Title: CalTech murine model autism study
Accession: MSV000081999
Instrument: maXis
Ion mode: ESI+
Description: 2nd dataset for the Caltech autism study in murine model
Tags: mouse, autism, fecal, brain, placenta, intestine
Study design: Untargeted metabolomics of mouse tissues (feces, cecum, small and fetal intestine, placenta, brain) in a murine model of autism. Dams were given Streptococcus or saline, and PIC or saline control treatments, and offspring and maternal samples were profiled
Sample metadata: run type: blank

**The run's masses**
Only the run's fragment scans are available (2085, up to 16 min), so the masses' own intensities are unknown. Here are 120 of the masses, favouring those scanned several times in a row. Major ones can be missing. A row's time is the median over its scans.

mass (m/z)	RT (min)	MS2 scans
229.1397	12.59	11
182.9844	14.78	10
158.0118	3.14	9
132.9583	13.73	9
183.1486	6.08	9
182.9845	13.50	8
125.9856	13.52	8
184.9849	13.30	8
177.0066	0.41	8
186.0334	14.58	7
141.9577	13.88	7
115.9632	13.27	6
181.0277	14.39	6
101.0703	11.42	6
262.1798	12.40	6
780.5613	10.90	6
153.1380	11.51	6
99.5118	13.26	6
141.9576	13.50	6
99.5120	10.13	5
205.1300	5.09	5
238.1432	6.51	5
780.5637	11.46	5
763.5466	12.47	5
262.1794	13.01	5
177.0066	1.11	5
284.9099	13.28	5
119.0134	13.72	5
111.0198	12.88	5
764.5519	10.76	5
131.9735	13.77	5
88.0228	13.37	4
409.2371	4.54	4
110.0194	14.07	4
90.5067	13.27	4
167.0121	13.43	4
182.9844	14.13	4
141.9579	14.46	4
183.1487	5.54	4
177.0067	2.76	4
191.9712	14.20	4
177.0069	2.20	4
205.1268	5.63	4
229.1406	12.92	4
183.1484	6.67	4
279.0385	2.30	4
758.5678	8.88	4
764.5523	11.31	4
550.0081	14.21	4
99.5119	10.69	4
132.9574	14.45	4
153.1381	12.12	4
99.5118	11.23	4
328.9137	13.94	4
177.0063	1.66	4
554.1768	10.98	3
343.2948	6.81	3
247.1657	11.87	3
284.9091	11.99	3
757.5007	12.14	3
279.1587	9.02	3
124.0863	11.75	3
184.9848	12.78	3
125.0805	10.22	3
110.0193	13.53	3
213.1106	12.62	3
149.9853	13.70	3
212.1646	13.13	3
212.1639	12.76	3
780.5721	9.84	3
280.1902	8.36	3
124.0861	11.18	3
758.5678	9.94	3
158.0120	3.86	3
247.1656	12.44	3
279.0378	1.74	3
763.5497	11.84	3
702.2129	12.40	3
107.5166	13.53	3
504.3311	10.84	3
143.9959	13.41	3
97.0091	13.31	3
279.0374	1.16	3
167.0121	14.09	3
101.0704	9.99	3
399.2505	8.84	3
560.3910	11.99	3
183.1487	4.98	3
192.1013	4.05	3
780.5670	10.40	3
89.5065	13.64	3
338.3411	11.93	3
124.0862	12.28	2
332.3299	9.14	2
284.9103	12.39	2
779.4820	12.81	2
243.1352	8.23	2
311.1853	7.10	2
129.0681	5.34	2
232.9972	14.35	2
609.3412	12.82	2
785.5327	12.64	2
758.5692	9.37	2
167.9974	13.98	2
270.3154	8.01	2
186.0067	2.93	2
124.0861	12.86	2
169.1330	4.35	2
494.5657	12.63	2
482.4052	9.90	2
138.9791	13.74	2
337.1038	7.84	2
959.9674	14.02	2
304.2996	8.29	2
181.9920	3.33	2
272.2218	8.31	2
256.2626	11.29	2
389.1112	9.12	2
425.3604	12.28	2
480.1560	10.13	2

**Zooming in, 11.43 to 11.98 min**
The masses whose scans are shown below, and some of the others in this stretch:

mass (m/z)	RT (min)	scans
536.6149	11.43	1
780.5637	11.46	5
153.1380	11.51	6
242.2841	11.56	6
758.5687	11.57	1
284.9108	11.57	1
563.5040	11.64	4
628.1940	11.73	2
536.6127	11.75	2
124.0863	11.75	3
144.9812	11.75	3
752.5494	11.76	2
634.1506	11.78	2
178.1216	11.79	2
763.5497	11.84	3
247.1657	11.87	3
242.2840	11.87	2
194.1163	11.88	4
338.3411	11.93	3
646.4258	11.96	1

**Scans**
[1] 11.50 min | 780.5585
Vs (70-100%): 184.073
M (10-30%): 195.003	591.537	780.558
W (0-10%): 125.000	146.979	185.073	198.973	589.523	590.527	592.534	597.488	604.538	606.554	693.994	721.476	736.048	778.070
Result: C44H79NO8P+; most likely C44H78NO8P as [M+H]+. No structure assigned. Estimated probability 0.74. Class: Glycerophospholipids. This scan alone may not settle the call.
Annotated peaks: 780.558 C44H79NO8P+ precursor; 721.476 C41H70O8P+ (C3H9N lost); 184.073 C5H15NO4P+

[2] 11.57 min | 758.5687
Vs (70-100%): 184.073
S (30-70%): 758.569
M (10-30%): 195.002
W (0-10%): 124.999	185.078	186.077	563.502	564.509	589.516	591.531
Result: Fragments are those of a phosphatidylcholine. Mass fits PC 34:2, C42H80NO8P, as [M+H]+.
Annotated peaks: 758.569 C42H81NO8P+ precursor; 591.531 C38H71O4+; 589.516 C38H69O4+; 563.502 C36H67O4+; 184.073 C5H15NO4P+; 124.999 C2H6O4P+

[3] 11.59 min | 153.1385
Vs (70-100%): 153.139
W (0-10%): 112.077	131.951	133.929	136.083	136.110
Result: Composition C9H17N2+; not identified further.

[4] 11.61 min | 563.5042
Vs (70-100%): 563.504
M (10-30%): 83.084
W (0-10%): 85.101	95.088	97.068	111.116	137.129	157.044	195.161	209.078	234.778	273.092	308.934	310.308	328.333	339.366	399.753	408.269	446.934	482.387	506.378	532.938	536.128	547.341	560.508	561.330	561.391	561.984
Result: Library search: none. No confident formula.

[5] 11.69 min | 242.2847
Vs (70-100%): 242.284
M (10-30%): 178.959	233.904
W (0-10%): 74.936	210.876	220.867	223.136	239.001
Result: Tentative composition C16H36N+.

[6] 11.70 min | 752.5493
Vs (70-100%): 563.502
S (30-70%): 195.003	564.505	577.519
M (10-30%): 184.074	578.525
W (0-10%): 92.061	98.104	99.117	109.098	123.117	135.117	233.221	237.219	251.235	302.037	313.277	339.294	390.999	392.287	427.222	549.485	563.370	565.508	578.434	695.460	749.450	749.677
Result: Composition C39H79NO10P+; not identified further. Estimated probability 0.97.
Annotated peaks: 577.519 C37H69O4+; 563.502 C36H67O4+; 563.370 C29H56O8P+; 251.235 C17H31O+; 184.074 C5H15NO4P+; 135.117 C10H15+

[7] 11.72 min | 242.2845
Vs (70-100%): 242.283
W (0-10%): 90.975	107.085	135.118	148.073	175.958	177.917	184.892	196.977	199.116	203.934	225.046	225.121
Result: Tentative composition C16H36N+.

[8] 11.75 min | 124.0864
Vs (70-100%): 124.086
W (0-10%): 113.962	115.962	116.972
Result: Tentative composition C6H10N3+.

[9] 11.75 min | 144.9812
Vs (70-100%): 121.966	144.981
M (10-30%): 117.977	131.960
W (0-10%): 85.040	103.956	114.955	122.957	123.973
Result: Reads as inorganic or metal-containing ion. Estimated probability 0.80.

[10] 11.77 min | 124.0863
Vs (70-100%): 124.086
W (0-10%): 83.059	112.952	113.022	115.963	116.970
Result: Composition C6H10N3+; not identified further. This scan alone may not settle the call.

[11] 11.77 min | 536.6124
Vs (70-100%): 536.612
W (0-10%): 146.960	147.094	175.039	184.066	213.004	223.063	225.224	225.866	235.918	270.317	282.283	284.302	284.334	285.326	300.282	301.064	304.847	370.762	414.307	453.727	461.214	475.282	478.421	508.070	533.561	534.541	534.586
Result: Tentative composition C37H78N+.

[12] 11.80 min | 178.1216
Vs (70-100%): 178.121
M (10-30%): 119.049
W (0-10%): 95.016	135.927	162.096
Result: Tentative composition C11H16NO+. Estimated probability 0.85.
Annotated peaks: 178.121 C11H16NO+ precursor; 119.049 C8H7O+ (C3H9N lost)

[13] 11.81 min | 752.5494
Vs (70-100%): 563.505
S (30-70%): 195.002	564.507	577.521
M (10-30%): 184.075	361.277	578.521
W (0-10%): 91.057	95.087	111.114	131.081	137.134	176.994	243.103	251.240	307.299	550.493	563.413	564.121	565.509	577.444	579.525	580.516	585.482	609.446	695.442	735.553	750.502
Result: Composition C39H79NO10P+; not identified further. Estimated probability 0.97.
Annotated peaks: 577.521 C37H69O4+; 563.505 C36H67O4+; 184.075 C12H10NO+

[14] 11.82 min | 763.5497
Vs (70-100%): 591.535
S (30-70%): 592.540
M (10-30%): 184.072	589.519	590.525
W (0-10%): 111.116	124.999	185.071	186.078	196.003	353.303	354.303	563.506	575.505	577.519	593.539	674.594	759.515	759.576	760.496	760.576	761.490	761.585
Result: C41H80O10P+; most likely C41H79O10P as [M+H]+. No structure assigned. Estimated probability 0.96. Class: Glycerophospholipids.
Annotated peaks: 591.535 C38H71O4+; 589.519 C38H69O4+; 577.519 C37H69O4+; 353.303 C22H41O3+

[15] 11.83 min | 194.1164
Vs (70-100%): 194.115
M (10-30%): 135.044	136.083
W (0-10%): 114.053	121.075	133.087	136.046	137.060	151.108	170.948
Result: Composition C11H16NO2+; not identified further. This scan alone may not settle the call.

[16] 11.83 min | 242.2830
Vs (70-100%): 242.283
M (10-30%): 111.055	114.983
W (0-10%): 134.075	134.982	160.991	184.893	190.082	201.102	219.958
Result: Tentative composition C16H36N+.

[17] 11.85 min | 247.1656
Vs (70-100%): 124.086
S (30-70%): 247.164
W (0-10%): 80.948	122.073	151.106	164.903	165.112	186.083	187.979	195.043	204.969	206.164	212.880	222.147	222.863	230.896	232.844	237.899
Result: Tentative composition C12H19N6+. This scan alone may not settle the call. Estimated probability 0.90.
Annotated peaks: 247.164 C12H19N6+ precursor; 165.112 C8H13N4+ (C4H6N2 lost); 124.086 C6H10N3+

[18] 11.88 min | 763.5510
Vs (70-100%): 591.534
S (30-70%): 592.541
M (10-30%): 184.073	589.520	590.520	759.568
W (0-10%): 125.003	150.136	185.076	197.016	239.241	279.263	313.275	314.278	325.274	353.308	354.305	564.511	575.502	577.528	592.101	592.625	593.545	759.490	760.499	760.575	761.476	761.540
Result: C41H80O10P+; most likely C41H79O10P as [M+H]+. No structure assigned. Estimated probability 0.96.
Annotated peaks: 591.534 C38H71O4+; 589.520 C38H69O4+; 577.528 C34H74O4P+; 575.502 C37H67O4+; 313.275 C19H37O3+

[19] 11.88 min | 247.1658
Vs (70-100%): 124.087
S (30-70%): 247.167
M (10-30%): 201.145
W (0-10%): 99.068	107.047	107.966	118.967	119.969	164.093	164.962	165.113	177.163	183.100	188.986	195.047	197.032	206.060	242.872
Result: Tentative composition C12H19N6+. This scan alone may not settle the call. Estimated probability 0.90.
Annotated peaks: 247.167 C12H19N6+ precursor; 165.113 C8H13N4+ (C4H6N2 lost); 164.093 C7H10N5+ (C5H9N lost); 124.087 C6H10N3+

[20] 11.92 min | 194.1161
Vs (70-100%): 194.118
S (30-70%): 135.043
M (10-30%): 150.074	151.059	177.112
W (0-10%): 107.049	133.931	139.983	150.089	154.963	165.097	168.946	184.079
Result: Composition C11H16NO2+; not identified further. This scan alone may not settle the call.

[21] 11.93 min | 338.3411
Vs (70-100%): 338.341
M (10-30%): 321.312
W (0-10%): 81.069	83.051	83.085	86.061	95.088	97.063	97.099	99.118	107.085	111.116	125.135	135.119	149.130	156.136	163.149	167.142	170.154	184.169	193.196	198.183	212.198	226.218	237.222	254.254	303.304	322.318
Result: Likely the lipid FA 22:1 amide (C22H43NO, [M+H]+). Estimated probability 0.74.
Annotated peaks: 338.341 C22H44NO+ precursor; 321.312 C22H41O+ (NH3 lost); 303.304 C22H39+ (H2O + NH3 lost); 237.222 C16H29O+; 226.218 C14H28NO+; 198.183 C12H24NO+; 184.169 C11H22NO+; 170.154 C10H20NO+; 167.142 C11H19O+; 163.149 C12H19+; 111.116 C8H15+; 107.085 C8H11+; 99.118 C7H15+; 97.063 C6H9O+; 86.061 C4H8NO+; 83.085 C6H11+; 81.069 C6H9+

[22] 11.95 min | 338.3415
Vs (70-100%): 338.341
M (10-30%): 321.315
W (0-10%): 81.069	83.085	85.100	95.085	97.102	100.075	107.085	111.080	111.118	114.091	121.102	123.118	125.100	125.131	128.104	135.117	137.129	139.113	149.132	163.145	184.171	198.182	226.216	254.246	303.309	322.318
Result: C22H44NO+; most likely C22H43NO as [M+H]+. No structure assigned. Estimated probability 0.85. Class: Fatty Acyls.
Annotated peaks: 338.341 C22H44NO+ precursor; 321.315 C22H41O+ (NH3 lost); 254.246 C16H32NO+ (C6H12 lost); 226.216 C14H28NO+; 149.132 C11H17+; 139.113 C9H15O+; 135.117 C10H15+; 121.102 C9H13+; 114.091 C6H12NO+; 111.118 C8H15+; 111.080 C7H11O+; 107.085 C8H11+; 100.075 C5H10NO+; 97.102 C7H13+; 95.085 C7H11+; 85.100 C6H13+; 83.085 C6H11+; 81.069 C6H9+

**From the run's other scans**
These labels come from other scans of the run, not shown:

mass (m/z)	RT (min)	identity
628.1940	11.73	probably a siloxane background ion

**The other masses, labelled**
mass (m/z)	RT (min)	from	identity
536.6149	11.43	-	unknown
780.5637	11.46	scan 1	probably C44H78NO8P [M+H]+
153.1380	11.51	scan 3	probably C9H17N2+
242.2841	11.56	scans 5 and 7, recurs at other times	tentatively C16H36N+ (perhaps background, or a peak's tail)
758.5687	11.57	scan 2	PC 34:2, C42H80NO8P [M+H]+
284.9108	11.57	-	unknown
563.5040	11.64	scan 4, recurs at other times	unknown (perhaps background, or a peak's tail)
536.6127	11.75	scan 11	tentatively C37H78N+
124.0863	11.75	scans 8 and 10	tentatively C6H10N3+
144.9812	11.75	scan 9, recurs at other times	probably an inorganic or metal-containing ion (perhaps background, or a peak's tail)
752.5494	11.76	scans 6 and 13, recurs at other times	C39H79NO10P+ (perhaps background, or a peak's tail)
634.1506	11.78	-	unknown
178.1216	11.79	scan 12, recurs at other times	tentatively C11H16NO+ (perhaps background, or a peak's tail)
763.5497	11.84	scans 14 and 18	probably C41H79O10P [M+H]+
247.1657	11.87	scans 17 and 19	tentatively C12H19N6+
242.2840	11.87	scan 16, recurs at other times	tentatively C16H36N+ (perhaps background, or a peak's tail)
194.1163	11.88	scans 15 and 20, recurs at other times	probably C11H16NO2+ (perhaps background, or a peak's tail)
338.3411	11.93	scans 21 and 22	likely FA 22:1 amide, C22H43NO [M+H]+, usually a lab contaminant
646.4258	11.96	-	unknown